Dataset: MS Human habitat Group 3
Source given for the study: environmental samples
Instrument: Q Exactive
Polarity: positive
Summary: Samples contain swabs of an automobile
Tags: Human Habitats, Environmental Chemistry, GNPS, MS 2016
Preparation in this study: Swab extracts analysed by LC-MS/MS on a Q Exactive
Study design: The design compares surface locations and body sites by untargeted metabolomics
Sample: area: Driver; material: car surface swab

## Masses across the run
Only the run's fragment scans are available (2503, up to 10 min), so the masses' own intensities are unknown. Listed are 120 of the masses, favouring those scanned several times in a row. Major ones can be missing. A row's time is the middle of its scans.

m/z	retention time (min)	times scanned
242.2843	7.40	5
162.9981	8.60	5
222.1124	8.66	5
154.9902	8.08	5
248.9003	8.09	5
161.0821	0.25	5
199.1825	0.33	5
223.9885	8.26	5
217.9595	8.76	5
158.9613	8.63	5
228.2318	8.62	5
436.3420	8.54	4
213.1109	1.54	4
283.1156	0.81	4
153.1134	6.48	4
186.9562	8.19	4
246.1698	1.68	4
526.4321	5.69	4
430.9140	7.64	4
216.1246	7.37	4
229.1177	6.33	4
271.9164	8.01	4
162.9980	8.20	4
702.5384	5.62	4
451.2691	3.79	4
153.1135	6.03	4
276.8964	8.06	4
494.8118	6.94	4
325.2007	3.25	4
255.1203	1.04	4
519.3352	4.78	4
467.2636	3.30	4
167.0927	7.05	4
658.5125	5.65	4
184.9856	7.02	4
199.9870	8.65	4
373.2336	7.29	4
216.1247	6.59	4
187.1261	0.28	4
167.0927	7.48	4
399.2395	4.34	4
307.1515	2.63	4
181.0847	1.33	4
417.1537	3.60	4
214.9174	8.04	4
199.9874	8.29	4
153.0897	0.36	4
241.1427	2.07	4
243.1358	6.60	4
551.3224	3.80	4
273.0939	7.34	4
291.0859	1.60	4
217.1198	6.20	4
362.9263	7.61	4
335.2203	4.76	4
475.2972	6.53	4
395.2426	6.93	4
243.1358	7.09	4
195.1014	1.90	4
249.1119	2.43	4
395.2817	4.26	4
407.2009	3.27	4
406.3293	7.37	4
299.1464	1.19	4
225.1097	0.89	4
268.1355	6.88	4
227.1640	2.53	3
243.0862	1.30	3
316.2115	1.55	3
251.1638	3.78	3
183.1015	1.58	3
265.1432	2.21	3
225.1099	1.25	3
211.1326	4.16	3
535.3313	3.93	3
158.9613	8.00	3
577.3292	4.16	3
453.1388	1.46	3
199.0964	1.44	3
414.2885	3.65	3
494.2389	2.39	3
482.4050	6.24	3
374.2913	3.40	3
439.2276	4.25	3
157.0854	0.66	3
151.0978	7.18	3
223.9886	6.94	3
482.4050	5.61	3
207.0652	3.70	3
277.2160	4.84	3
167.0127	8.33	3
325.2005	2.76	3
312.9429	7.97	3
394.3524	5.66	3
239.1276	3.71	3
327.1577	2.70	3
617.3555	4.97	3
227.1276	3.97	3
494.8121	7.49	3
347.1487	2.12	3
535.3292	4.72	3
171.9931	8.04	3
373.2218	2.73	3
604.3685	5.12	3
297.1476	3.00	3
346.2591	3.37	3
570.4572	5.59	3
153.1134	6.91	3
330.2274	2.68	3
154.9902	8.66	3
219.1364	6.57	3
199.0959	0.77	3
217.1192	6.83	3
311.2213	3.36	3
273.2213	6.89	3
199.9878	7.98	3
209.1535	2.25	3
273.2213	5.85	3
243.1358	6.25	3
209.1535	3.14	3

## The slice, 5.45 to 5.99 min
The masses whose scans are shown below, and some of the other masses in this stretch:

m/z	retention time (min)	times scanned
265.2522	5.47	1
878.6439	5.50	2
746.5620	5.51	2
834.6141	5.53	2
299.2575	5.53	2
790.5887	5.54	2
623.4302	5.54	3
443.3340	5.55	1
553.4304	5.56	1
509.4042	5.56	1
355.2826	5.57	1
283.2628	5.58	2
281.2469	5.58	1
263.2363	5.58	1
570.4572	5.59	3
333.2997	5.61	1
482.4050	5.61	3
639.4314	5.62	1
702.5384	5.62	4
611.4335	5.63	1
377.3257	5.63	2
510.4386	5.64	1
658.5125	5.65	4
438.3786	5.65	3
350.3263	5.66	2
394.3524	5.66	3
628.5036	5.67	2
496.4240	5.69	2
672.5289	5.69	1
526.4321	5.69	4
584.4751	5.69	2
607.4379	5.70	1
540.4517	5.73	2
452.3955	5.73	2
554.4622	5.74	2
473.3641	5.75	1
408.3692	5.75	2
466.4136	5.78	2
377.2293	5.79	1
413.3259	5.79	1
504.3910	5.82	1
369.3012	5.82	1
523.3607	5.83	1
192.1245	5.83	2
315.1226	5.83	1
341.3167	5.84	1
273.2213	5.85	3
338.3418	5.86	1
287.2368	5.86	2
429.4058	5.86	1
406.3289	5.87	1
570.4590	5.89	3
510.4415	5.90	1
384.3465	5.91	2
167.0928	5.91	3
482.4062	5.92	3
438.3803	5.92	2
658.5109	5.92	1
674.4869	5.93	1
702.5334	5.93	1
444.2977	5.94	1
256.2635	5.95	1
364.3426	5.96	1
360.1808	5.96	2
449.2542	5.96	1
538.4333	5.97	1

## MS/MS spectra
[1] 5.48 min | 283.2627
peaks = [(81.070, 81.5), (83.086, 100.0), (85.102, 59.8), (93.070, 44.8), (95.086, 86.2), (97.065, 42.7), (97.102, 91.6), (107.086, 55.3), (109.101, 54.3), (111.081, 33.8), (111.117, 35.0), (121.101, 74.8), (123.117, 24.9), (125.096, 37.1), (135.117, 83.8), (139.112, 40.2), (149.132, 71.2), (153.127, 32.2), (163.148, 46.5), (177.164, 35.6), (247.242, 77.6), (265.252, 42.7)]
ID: Composition C18H35O2+; not identified further.
Fragment ions:
  265.252 = C18H33O+ (loss of H2O)
  247.242 = C18H31+ (loss of 2 H2O)
  153.127 = C10H17O+
  149.132 = C11H17+
  139.112 = C9H15O+
  135.117 = C10H15+
  123.117 = C9H15+
  111.117 = C8H15+
  111.081 = C7H11O+
  109.101 = C8H13+
  107.086 = C8H11+
  97.102 = C7H13+
  97.065 = C6H9O+
  95.086 = C7H11+
  93.070 = C7H9+
  85.102 = C6H13+
  83.086 = C6H11+
  81.070 = C6H9+

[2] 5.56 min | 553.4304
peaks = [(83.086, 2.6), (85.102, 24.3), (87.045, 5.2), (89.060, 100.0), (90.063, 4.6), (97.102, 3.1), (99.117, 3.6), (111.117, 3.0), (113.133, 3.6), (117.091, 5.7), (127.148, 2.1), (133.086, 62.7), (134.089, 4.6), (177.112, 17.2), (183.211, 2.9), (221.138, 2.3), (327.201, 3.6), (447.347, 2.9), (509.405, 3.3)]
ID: C29H61O9+; most likely C29H60O9 as [M+H]+. No structure assigned. Likely class: Organooxygen compounds.
Ranked candidates for C29H60O9 [M+H]+:
  CCCCCCCCCCCCCOCCOCCOCCOCCOCCOCCOCCOCCO, p=0.36
  CC(C)CCCCCCCCCCOCCOCCOCCOCCOCCOCCOCCOCCO, p=0.05
  something else, p=0.59
Fragment ions:
  177.112 = C8H17O4+
  117.091 = C6H13O2+
  89.060 = C4H9O2+
  87.045 = C4H7O2+
  85.102 = C6H13+

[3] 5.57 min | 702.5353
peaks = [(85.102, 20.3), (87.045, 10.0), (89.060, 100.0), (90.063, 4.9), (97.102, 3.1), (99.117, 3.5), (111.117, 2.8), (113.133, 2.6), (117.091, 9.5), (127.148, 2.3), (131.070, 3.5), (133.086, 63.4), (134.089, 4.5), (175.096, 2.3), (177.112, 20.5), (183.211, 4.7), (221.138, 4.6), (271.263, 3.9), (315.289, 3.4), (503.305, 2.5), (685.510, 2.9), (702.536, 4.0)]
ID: C35H76NO12+; most likely C35H72O12 as [M+NH4]+. No structure assigned. Likely class: Organooxygen compounds.
Fragment ions:
  702.536 = C35H76NO12+ precursor
  221.138 = C10H21O5+
  183.211 = C13H27+
  177.112 = C8H17O4+
  117.091 = C6H13O2+
  89.060 = C4H9O2+
  87.045 = C4H7O2+
  85.102 = C6H13+

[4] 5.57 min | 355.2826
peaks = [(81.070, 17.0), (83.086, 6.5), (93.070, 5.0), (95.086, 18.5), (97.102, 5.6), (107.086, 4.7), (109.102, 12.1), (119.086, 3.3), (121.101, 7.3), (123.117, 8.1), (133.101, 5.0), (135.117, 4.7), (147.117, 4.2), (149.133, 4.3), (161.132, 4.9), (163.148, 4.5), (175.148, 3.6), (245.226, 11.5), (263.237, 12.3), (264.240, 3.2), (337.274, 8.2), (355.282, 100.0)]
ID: [M+H]+ of MG 18:2, C21H38O4; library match, given at the level the spectrum supports. Double-bond position and branching are not determined.
Fragment ions:
  355.282 = C21H39O4+ precursor
  337.274 = C21H37O3+ (loss of H2O)
  263.237 = C18H31O+ (loss of C3H8O3)
  245.226 = C18H29+
  175.148 = C13H19+
  163.148 = C12H19+
  161.132 = C12H17+
  149.133 = C11H17+
  147.117 = C11H15+
  135.117 = C10H15+
  123.117 = C9H15+
  119.086 = C9H11+
  109.102 = C8H13+
  107.086 = C8H11+
  97.102 = C7H13+
  95.086 = C7H11+
  93.070 = C7H9+
  83.086 = C6H11+
  81.070 = C6H9+

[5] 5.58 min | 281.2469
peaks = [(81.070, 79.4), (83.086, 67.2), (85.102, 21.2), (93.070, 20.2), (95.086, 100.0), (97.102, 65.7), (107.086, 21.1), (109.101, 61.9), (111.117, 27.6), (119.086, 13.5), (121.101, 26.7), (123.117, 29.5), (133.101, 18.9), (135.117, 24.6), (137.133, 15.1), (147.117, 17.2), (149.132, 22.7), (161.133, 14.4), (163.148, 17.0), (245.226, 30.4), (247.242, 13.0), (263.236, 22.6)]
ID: Composition C18H33O2+; not identified further. Likely class: Fatty Acyls.
Fragment ions:
  263.236 = C18H31O+ (loss of H2O)
  245.226 = C18H29+ (loss of 2 H2O)
  163.148 = C12H19+
  149.132 = C11H17+
  147.117 = C11H15+
  137.133 = C10H17+
  135.117 = C10H15+
  123.117 = C9H15+
  119.086 = C9H11+
  111.117 = C8H15+
  109.101 = C8H13+
  107.086 = C8H11+
  97.102 = C7H13+
  95.086 = C7H11+
  93.070 = C7H9+
  85.102 = C6H13+
  83.086 = C6H11+
  81.070 = C6H9+

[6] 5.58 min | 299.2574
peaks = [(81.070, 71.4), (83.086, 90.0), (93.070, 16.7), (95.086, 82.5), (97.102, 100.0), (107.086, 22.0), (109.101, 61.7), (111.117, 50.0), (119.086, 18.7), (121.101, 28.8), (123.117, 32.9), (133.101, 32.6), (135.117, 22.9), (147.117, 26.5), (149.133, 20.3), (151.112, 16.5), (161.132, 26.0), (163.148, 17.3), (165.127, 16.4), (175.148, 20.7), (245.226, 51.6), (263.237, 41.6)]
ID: Composition C18H35O3+; not identified further.
Fragment ions:
  263.237 = C18H31O+ (loss of 2 H2O)
  245.226 = C18H29+ (loss of 3 H2O)
  163.148 = C12H19+
  161.132 = C12H17+
  151.112 = C10H15O+
  149.133 = C11H17+
  147.117 = C11H15+
  135.117 = C10H15+
  123.117 = C9H15+
  119.086 = C9H11+
  111.117 = C8H15+
  109.101 = C8H13+
  107.086 = C8H11+
  97.102 = C7H13+
  95.086 = C7H11+
  93.070 = C7H9+
  83.086 = C6H11+
  81.070 = C6H9+

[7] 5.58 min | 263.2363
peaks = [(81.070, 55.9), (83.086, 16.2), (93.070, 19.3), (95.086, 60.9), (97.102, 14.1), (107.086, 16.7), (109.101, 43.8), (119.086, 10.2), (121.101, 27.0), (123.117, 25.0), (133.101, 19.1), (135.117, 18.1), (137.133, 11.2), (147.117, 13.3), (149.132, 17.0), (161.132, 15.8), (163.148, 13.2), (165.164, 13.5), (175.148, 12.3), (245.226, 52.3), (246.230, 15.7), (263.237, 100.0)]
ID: Composition C18H31O+; not identified further.
Fragment ions:
  263.237 = C18H31O+ precursor
  245.226 = C18H29+ (loss of H2O)
  175.148 = C13H19+ (loss of C5H12O)
  165.164 = C12H21+ (loss of C6H10O)
  163.148 = C12H19+
  161.132 = C12H17+
  149.132 = C11H17+
  147.117 = C11H15+
  137.133 = C10H17+
  135.117 = C10H15+
  123.117 = C9H15+
  119.086 = C9H11+
  109.101 = C8H13+
  107.086 = C8H11+
  97.102 = C7H13+
  95.086 = C7H11+
  93.070 = C7H9+
  83.086 = C6H11+
  81.070 = C6H9+

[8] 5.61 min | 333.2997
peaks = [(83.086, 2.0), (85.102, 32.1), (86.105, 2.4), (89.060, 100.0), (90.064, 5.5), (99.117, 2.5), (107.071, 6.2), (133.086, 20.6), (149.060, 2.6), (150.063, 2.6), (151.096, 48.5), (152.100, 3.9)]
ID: Composition C19H41O4+; not identified further.
Fragment ions:
  151.096 = C6H15O4+
  107.071 = C4H11O3+
  85.102 = C6H13+

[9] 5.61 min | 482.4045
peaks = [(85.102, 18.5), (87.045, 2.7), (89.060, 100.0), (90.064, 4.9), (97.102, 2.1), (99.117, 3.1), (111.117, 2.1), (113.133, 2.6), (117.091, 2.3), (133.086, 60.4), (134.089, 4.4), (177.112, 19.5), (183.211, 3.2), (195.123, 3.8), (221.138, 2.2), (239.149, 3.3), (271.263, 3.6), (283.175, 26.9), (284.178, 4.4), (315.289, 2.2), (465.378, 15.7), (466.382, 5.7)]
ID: C25H56NO7+; most likely C25H52O7 as [M+NH4]+. No structure assigned. Likely class: Organooxygen compounds.
Fragment ions:
  465.378 = C25H53O7+ (loss of NH3)
  283.175 = C12H27O7+
  85.102 = C6H13+

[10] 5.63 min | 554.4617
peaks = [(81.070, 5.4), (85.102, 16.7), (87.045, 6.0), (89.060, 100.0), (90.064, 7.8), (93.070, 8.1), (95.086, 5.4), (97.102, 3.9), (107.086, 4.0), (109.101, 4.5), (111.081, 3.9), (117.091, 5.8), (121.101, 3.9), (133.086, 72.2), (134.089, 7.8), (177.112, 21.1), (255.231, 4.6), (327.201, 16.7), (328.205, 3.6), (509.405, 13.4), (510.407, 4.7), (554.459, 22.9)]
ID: C29H64NO8+; most likely C29H60O8 as [M+NH4]+. No structure assigned.
Ranked candidates for C29H60O8 [M+NH4]+:
  CCCCCCCCCCCCCCCOCCOCCOCCOCCOCCOCCOCCO, p=0.48
  something else, p=0.52
Fragment ions:
  554.459 = C29H64NO8+ precursor
  509.405 = C27H57O8+ (loss of C2H7N)
  327.201 = C14H31O8+
  255.231 = C16H31O2+
  117.091 = C6H13O2+
  109.101 = C8H13+
  107.086 = C8H11+
  95.086 = C7H11+
  93.070 = C7H9+
  87.045 = C4H7O2+
  85.102 = C6H13+
  81.070 = C6H9+

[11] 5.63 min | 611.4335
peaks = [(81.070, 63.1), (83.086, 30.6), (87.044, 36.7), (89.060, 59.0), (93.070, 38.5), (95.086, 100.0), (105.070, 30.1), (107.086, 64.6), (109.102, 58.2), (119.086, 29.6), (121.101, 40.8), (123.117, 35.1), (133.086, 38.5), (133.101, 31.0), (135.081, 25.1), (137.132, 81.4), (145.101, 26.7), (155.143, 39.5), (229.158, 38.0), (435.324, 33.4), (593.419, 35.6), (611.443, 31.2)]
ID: Best ion formula, uncertain: C38H59O6+.
Fragment ions:
  593.419 = C38H57O5+ (loss of H2O)
  435.324 = C30H43O2+
  229.158 = C16H21O+
  155.143 = C10H19O+
  145.101 = C11H13+
  137.132 = C10H17+
  123.117 = C9H15+
  119.086 = C9H11+
  109.102 = C8H13+
  107.086 = C8H11+
  105.070 = C8H9+
  95.086 = C7H11+
  93.070 = C7H9+
  87.044 = C4H7O2+
  83.086 = C6H11+
  81.070 = C6H9+

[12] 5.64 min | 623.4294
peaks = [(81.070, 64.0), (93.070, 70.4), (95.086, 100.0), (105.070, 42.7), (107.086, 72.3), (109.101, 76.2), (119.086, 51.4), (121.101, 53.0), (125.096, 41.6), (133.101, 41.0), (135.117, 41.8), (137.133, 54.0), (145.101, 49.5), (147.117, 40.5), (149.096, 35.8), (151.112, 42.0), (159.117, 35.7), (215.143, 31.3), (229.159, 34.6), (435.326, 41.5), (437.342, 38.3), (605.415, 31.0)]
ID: Composition C39H59O6+; not identified further. This scan alone may not settle the call.
Fragment ions:
  437.342 = C30H45O2+
  435.326 = C30H43O2+
  229.159 = C16H21O+
  215.143 = C15H19O+
  159.117 = C12H15+
  151.112 = C10H15O+
  147.117 = C11H15+
  145.101 = C11H13+
  137.133 = C10H17+
  135.117 = C10H15+
  119.086 = C9H11+
  109.101 = C8H13+
  107.086 = C8H11+
  105.070 = C8H9+
  95.086 = C7H11+
  93.070 = C7H9+
  81.070 = C6H9+

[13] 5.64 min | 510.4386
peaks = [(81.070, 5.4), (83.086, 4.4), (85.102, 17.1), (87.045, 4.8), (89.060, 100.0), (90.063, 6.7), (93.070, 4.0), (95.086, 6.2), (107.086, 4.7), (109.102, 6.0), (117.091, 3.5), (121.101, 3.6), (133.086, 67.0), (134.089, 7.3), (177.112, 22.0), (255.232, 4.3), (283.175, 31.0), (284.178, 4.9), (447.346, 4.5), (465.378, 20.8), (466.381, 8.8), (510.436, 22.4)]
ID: C27H60NO7+; most likely C27H56O7 as [M+NH4]+. No structure assigned. Likely class: Organooxygen compounds.
Ranked candidates for C27H56O7 [M+NH4]+:
  CCCCCCCCCCCCCCCOCCOCCOCCOCCOCCOCCO, p=0.46
  something else, p=0.54
Fragment ions:
  510.436 = C27H60NO7+ precursor
  465.378 = C25H53O7+ (loss of C2H7N)
  283.175 = C12H27O7+
  255.232 = C16H31O2+
  109.102 = C8H13+
  107.086 = C8H11+
  95.086 = C7H11+
  93.070 = C7H9+
  87.045 = C4H7O2+
  85.102 = C6H13+
  83.086 = C6H11+
  81.070 = C6H9+

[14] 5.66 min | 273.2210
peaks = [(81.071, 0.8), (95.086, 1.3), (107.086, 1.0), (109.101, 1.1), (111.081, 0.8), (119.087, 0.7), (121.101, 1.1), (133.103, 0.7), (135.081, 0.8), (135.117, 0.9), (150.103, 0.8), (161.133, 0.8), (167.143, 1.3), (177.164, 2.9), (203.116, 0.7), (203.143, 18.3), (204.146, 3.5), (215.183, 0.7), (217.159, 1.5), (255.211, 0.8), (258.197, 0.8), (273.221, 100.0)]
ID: Composition C19H29O+; not identified further.
Fragment ions:
  273.221 = C19H29O+ precursor
  255.211 = C19H27+ (loss of H2O)
  217.159 = C15H21O+ (loss of C4H8)
  203.143 = C14H19O+ (loss of C5H10)
  177.164 = C13H21+ (loss of C6H8O)
  167.143 = C11H19O+
  161.133 = C12H17+
  135.117 = C10H15+
  111.081 = C7H11O+
  109.101 = C8H13+
  107.086 = C8H11+
  95.086 = C7H11+
  81.071 = C6H9+

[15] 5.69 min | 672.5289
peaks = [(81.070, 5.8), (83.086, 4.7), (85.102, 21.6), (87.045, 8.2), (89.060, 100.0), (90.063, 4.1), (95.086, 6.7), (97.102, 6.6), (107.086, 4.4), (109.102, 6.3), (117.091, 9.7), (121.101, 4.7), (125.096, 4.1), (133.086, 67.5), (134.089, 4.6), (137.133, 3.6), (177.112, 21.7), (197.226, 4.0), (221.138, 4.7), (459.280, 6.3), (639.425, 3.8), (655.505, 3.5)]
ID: C34H74NO11+; most likely C34H70O11 as [M+NH4]+. No structure assigned. Likely class: Organooxygen compounds.
Ranked candidates for C34H70O11 [M+NH4]+:
  CCCCCCCCCCCCCCOCCOCCOCCOCCOCCOCCOCCOCCOCCOCCO, p=0.50
  something else, p=0.50
Fragment ions:
  459.280 = C20H43O11+
  221.138 = C10H21O5+
  197.226 = C14H29+
  177.112 = C8H17O4+
  117.091 = C6H13O2+
  109.102 = C8H13+
  107.086 = C8H11+
  97.102 = C7H13+
  95.086 = C7H11+
  89.060 = C4H9O2+
  87.045 = C4H7O2+
  85.102 = C6H13+
  83.086 = C6H11+
  81.070 = C6H9+

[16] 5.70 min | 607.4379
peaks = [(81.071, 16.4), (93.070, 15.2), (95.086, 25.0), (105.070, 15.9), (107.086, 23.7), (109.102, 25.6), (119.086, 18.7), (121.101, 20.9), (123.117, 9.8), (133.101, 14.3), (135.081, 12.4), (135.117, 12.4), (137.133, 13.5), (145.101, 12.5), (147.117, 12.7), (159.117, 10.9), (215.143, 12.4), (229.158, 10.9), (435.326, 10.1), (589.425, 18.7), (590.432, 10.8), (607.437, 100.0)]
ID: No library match. No confident formula. By mass alone: 159.117 C12H15+, 147.117 C11H15+, 145.101 C11H13+, 137.133 C10H17+, 135.117 C10H15+, 123.117 C9H15+, 119.086 C9H11+, 109.102 C8H13+, 107.086 C8H11+, 105.070 C8H9+, 95.086 C7H11+, 93.070 C7H9+, 81.071 C6H9+.

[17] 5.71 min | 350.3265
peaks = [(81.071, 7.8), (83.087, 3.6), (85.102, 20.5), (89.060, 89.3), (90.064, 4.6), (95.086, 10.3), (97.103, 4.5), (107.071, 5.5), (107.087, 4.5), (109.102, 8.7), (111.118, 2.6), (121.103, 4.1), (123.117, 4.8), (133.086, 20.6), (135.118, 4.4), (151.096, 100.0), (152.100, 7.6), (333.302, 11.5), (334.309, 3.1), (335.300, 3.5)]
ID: [M+NH4]+ of C19H40O4; a weak lead is 2-[2-(2-tridecoxyethoxy)ethoxy]ethanol, CCCCCCCCCCCCCOCCOCCOCCO or something close to it. Likely class: Organooxygen compounds.
Fragment ions:
  151.096 = C6H15O4+
  123.117 = C9H15+
  109.102 = C8H13+
  107.071 = C4H11O3+
  95.086 = C7H11+
  85.102 = C6H13+
  81.071 = C6H9+

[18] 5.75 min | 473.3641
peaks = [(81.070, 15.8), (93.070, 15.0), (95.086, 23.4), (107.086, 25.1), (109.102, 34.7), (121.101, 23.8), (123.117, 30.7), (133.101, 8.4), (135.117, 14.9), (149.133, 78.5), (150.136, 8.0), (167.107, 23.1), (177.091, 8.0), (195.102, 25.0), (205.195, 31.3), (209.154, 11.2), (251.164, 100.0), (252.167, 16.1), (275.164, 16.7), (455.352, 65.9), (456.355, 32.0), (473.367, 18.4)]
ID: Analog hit: Asiatic Acid | CC1CCC2(C(=O)O)CCC3(C)C(=CCC4C5(C)CC(O)C(O)C(C)(CO)C5CCC43C)C2C1C | [M+H-H2O]+ | delta +2.0157 | +H2. Ion formula C30H49O4+. Suggests two more hydrogens (a reduced form). The scaffold is a hypothesis.
Fragment ions:
  473.367 = C30H49O4+ precursor
  455.352 = C30H47O3+ (loss of H2O)
  251.164 = C15H23O3+
  205.195 = C15H25+
  195.102 = C11H15O3+
  177.091 = C11H13O2+
  167.107 = C10H15O2+
  149.133 = C11H17+
  135.117 = C10H15+
  123.117 = C9H15+
  109.102 = C8H13+
  107.086 = C8H11+
  95.086 = C7H11+
  93.070 = C7H9+
  81.070 = C6H9+

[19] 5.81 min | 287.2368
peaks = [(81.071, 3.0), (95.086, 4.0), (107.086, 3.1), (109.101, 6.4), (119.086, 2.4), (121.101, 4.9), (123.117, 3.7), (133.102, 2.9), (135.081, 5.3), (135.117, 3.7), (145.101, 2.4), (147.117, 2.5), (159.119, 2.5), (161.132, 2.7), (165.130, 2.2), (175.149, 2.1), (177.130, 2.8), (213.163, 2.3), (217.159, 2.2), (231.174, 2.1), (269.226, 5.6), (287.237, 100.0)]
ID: Composition C20H31O+; not identified further.
Fragment ions:
  287.237 = C20H31O+ precursor
  269.226 = C20H29+ (loss of H2O)
  231.174 = C16H23O+ (loss of C4H8)
  217.159 = C15H21O+ (loss of C5H10)
  213.163 = C16H21+ (loss of C4H10O)
  175.149 = C13H19+
  161.132 = C12H17+
  147.117 = C11H15+
  145.101 = C11H13+
  135.117 = C10H15+
  123.117 = C9H15+
  119.086 = C9H11+
  109.101 = C8H13+
  107.086 = C8H11+
  95.086 = C7H11+
  81.071 = C6H9+

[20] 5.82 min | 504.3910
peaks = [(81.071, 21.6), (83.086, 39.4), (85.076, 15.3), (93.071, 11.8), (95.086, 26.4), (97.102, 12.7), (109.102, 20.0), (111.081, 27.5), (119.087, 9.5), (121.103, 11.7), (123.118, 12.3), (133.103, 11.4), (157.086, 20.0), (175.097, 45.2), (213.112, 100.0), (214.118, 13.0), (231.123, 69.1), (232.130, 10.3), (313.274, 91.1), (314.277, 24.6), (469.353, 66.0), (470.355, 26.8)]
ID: C27H54NO7+; most likely C27H50O7 as [M+NH4]+. No structure assigned. Likely class: Glycerolipids.
Fragment ions:
  469.353 = C27H49O6+ (loss of H2O + NH3)
  313.274 = C19H37O3+
  231.123 = C11H19O5+
  213.112 = C11H17O4+
  175.097 = C8H15O4+
  157.086 = C8H13O3+
  111.081 = C7H11O+
  109.102 = C8H13+
  95.086 = C7H11+
  83.086 = C6H11+
  81.071 = C6H9+

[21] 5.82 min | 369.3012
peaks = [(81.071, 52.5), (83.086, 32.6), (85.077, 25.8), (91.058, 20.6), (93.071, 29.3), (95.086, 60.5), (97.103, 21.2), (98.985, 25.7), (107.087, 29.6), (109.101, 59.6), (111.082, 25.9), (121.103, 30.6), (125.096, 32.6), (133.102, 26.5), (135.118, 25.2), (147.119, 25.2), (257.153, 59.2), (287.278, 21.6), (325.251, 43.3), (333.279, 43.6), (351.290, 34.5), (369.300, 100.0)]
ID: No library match. No confident formula. By mass alone: 109.101 C8H13+, 95.086 C7H11+, 83.086 C6H11+, 81.071 C6H9+.

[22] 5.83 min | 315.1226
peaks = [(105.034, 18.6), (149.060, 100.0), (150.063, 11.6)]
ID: Likely Diethylene glycol dibenzoate, O=C(OCCOCCOC(=O)c1ccccc1)c1ccccc1 or a close isomer (C18H18O5, [M+H]+).
Ranked candidates for C18H18O5 [M+H]+:
  Diethylene glycol dibenzoate, O=C(OCCOCCOC(=O)c1ccccc1)c1ccccc1, p=0.42
  something else, p=0.58
Fragment ions:
  149.060 = C9H9O2+
  105.034 = C7H5O+

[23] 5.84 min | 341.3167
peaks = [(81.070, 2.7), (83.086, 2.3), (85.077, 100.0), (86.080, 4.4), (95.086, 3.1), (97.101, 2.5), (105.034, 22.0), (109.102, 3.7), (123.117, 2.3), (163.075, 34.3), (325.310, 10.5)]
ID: C20H41N2O2+; most likely C20H40N2O2 as [M+H]+. No structure assigned.
Ranked candidates for C20H40N2O2 [M+H]+:
  CCCCCCCCCCCCCCCC(=O)NCCCC(N)=O (in silico), p=0.16
  something else, p=0.84
Fragment ions:
  105.034 = C7H5O+
  85.077 = C4H9N2+

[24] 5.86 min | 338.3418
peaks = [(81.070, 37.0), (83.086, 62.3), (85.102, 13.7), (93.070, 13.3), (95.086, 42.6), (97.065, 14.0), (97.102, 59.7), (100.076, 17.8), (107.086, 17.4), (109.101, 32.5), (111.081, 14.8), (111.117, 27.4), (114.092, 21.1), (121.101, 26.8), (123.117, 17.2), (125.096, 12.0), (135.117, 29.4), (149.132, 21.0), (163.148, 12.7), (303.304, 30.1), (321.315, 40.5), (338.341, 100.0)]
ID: Composition C22H44NO+; not identified further. Likely class: Fatty Acyls.
Fragment ions:
  338.341 = C22H44NO+ precursor
  321.315 = C22H41O+ (loss of NH3)
  303.304 = C22H39+ (loss of H2O + NH3)
  163.148 = C12H19+
  149.132 = C11H17+
  135.117 = C10H15+
  123.117 = C9H15+
  114.092 = C6H12NO+
  111.117 = C8H15+
  111.081 = C7H11O+
  109.101 = C8H13+
  107.086 = C8H11+
  100.076 = C5H10NO+
  97.102 = C7H13+
  97.065 = C6H9O+
  95.086 = C7H11+
  93.070 = C7H9+
  85.102 = C6H13+
  83.086 = C6H11+
  81.070 = C6H9+

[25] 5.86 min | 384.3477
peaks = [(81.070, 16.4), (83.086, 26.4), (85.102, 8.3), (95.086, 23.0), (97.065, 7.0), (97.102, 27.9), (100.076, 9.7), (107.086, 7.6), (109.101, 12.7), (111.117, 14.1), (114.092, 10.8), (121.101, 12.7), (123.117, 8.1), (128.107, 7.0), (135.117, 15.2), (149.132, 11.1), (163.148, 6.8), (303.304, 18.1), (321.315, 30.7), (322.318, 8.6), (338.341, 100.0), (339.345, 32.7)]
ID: C23H46NO3+; most likely C23H45NO3 as [M+H]+. No structure assigned.
Ranked candidates for C23H45NO3 [M+H]+:
  23-amino-23-oxotricosanoic acid, NC(=O)CCCCCCCCCCCCCCCCCCCCCC(=O)O, p=0.09
  2-amino-8-oxotricosanoic acid, CCCCCCCCCCCCCCCC(=O)CCCCCC(N)C(=O)O, p=0.05
  something else, p=0.86
Fragment ions:
  338.341 = C22H44NO+ (loss of CH2O2)
  321.315 = C22H41O+ (loss of CH5NO2)
  303.304 = C22H39+
  163.148 = C12H19+
  149.132 = C11H17+
  135.117 = C10H15+
  128.107 = C7H14NO+
  123.117 = C9H15+
  114.092 = C6H12NO+
  111.117 = C8H15+
  109.101 = C8H13+
  107.086 = C8H11+
  100.076 = C5H10NO+
  97.102 = C7H13+
  97.065 = C6H9O+
  95.086 = C7H11+
  85.102 = C6H13+
  83.086 = C6H11+
  81.070 = C6H9+

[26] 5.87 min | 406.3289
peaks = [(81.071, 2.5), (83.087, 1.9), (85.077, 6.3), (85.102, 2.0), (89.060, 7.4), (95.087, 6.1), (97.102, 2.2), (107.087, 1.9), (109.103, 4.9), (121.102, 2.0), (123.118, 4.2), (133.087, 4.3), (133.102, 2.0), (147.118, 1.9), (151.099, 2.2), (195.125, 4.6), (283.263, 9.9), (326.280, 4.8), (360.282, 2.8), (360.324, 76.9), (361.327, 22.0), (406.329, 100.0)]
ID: Elutes with scan 25, and the two masses fit one molecule, C23H45NO3, as [M+H]+ there and [M+Na]+ here. The ion is then C23H45NNaO3+.
Fragment ions:
  406.329 = C23H45NNaO3+ precursor
  360.324 = C22H43NNaO+ (loss of CH2O2)
  283.263 = C18H35O2+

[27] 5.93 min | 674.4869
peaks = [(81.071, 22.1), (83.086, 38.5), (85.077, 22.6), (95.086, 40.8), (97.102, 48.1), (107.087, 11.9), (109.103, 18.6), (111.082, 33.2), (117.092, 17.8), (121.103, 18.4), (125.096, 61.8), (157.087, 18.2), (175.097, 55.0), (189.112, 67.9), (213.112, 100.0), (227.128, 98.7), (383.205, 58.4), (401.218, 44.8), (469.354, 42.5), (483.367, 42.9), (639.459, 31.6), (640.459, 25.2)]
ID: Best ion formula, uncertain: C36H68NO10+.
Fragment ions:
  483.367 = C28H51O6+
  469.354 = C27H49O6+
  401.218 = C20H33O8+
  227.128 = C12H19O4+
  213.112 = C11H17O4+
  189.112 = C9H17O4+
  175.097 = C8H15O4+
  157.087 = C8H13O3+
  107.087 = C8H11+
  97.102 = C7H13+
  95.086 = C7H11+
  83.086 = C6H11+

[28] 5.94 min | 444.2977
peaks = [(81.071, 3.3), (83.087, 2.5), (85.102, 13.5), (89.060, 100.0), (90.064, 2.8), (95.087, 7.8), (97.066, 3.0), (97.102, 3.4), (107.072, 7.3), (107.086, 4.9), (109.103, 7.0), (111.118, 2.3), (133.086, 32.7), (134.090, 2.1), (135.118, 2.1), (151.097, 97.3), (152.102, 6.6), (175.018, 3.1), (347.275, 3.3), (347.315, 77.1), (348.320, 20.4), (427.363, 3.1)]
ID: Likely 2-[2-(2-tetradecoxyethoxy)ethoxy]ethyl hydrogen sulfate, CCCCCCCCCCCCCCOCCOCCOCCOS(=O)(=O)O or a close isomer (C20H42O7S, [M+NH4]+). Likely class: Organic sulfuric acids and derivatives.
Fragment ions:
  347.315 = C20H43O4+ (loss of H3NO3S)
  151.097 = C6H15O4+
  107.086 = C8H11+
  89.060 = C4H9O2+

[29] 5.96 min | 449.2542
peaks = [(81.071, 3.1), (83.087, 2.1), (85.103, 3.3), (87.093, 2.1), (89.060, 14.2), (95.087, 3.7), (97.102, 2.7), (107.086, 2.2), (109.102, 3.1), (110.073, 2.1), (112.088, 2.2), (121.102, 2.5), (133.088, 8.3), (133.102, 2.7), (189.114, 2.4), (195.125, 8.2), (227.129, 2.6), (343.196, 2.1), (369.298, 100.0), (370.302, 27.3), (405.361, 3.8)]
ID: Elutes with scan 28, and together they fit one molecule, C20H42O7S, as [M+NH4]+ there and [M+Na]+ here. [M+Na]+ of C20H42O7S; a weak lead is 2-[2-(2-tetradecoxyethoxy)ethoxy]ethyl hydrogen sulfate, CCCCCCCCCCCCCCOCCOCCOCCOS(=O)(=O)O or something close to it. Likely class: Organic sulfuric acids and derivatives. This ion alone may not settle the call.
Fragment ions:
  369.298 = C20H42NaO4+ (loss of SO3)
  89.060 = C4H9O2+

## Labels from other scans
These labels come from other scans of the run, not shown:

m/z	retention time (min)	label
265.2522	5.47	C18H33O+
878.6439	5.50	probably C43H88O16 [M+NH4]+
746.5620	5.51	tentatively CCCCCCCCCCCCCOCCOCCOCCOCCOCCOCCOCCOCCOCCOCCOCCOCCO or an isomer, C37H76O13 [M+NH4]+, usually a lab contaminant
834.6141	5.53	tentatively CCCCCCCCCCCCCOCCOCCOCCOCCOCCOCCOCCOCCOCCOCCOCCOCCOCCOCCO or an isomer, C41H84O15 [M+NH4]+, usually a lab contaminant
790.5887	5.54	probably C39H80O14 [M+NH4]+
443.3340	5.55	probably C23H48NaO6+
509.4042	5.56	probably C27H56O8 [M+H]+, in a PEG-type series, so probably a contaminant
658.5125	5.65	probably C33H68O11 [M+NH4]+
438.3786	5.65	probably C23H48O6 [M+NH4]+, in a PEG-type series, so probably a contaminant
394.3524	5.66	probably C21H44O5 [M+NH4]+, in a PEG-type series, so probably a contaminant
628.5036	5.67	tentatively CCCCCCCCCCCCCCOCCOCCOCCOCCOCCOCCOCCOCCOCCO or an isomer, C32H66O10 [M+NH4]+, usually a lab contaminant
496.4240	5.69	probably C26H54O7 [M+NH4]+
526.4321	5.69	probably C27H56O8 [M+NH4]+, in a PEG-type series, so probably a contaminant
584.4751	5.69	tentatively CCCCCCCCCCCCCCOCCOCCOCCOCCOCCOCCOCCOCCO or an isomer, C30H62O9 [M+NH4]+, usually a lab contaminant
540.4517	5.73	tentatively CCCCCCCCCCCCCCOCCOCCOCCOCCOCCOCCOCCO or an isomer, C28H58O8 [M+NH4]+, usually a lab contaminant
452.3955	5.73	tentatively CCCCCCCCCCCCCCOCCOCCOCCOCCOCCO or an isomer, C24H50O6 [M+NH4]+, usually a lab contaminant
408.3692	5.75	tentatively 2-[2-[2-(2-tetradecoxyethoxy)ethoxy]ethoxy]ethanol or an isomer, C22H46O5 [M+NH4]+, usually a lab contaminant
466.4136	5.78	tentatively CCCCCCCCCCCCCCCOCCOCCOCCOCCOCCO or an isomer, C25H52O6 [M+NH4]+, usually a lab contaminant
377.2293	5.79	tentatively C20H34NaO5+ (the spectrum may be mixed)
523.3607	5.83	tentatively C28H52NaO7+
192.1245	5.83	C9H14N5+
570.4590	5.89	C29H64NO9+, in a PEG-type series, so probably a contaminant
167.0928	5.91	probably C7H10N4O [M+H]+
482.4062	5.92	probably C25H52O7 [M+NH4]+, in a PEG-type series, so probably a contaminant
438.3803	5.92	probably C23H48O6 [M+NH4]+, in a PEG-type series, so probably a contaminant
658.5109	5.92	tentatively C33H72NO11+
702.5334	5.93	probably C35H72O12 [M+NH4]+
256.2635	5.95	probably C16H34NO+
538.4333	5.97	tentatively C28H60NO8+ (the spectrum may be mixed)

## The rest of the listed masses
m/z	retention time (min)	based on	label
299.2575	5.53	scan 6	C18H35O3+
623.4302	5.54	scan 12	probably C39H59O6+
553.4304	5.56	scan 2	probably C29H60O9 [M+H]+, in a PEG-type series, so probably a contaminant
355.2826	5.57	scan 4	putatively MG 18:2, C21H38O4 [M+H]+
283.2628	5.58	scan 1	C18H35O2+
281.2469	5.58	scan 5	C18H33O2+
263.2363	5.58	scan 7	C18H31O+
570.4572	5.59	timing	probably [M+NH4]+ of the molecule that gives 553.4304 (C29H60O9), in a PEG-type series, so probably a contaminant
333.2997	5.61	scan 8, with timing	probably [M+H]+ of the molecule that gives 350.3263 (tentatively 2-[2-(2-tridecoxyethoxy)ethoxy]ethanol or an isomer), usually a lab contaminant
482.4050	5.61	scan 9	probably C25H52O7 [M+NH4]+, in a PEG-type series, so probably a contaminant
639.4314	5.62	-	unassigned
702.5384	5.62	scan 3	probably C35H72O12 [M+NH4]+
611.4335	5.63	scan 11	tentatively C38H59O6+
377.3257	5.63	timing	probably [M+H]+ of the molecule that gives 394.3524 (C21H44O5), in a PEG-type series, so probably a contaminant
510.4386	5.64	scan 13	probably C27H56O7 [M+NH4]+
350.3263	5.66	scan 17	tentatively 2-[2-(2-tridecoxyethoxy)ethoxy]ethanol or an isomer, C19H40O4 [M+NH4]+, usually a lab contaminant
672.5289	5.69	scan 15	probably C34H70O11 [M+NH4]+
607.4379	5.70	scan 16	unassigned
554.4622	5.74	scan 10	probably C29H60O8 [M+NH4]+
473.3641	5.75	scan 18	C30H49O4+
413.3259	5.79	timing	probably [M+Na]+ of the molecule that gives 408.3692 (C22H46O5), usually a lab contaminant
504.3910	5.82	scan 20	probably C27H50O7 [M+NH4]+
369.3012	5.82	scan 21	unassigned
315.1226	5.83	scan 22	likely Diethylene glycol dibenzoate or an isomer, C18H18O5 [M+H]+, usually a lab contaminant
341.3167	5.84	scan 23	probably C20H40N2O2 [M+H]+
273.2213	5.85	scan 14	C19H29O+
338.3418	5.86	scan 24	C22H44NO+
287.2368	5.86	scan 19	C20H31O+
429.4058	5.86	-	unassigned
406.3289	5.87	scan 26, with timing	probably [M+Na]+ of the molecule that gives 384.3465 (C23H45NO3)
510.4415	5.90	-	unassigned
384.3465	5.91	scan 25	probably C23H45NO3 [M+H]+
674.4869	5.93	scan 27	tentatively C36H68NO10+
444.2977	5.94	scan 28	likely 2-[2-(2-tetradecoxyethoxy)ethoxy]ethyl hydrogen sulfate or an isomer, C20H42O7S [M+NH4]+, usually a lab contaminant
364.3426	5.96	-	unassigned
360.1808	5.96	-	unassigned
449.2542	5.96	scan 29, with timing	probably [M+Na]+ of the molecule that gives 444.2977 (C20H42O7S), usually a lab contaminant

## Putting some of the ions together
- At 5.56 min, 2 masses probably come from one molecule, C29H60O9, in a PEG-type series, so probably a contaminant: 553.4304 [M+H]+ and 570.4572 [M+NH4]+.
- At 5.66 min, 2 masses probably come from one molecule, tentatively 2-[2-(2-tridecoxyethoxy)ethoxy]ethanol or an isomer (C19H40O4), usually a lab contaminant: 350.3263 [M+NH4]+ and 333.2997 [M+H]+.
- At 5.66 min, 2 masses probably come from one molecule, C21H44O5, in a PEG-type series, so probably a contaminant: 394.3524 [M+NH4]+ and 377.3257 [M+H]+.
- At 5.75 min, 2 masses probably come from one molecule, tentatively 2-[2-[2-(2-tetradecoxyethoxy)ethoxy]ethoxy]ethanol or an isomer (C22H46O5), usually a lab contaminant: 408.3692 [M+NH4]+ and 413.3259 [M+Na]+.
- At 5.91 min, 2 masses probably come from one molecule, C23H45NO3: 384.3465 [M+H]+ and 406.3289 [M+Na]+.
- At 5.94 min, 2 masses probably come from one molecule, likely 2-[2-(2-tetradecoxyethoxy)ethoxy]ethyl hydrogen sulfate or an isomer (C20H42O7S), usually a lab contaminant: 444.2977 [M+NH4]+ and 449.2542 [M+Na]+.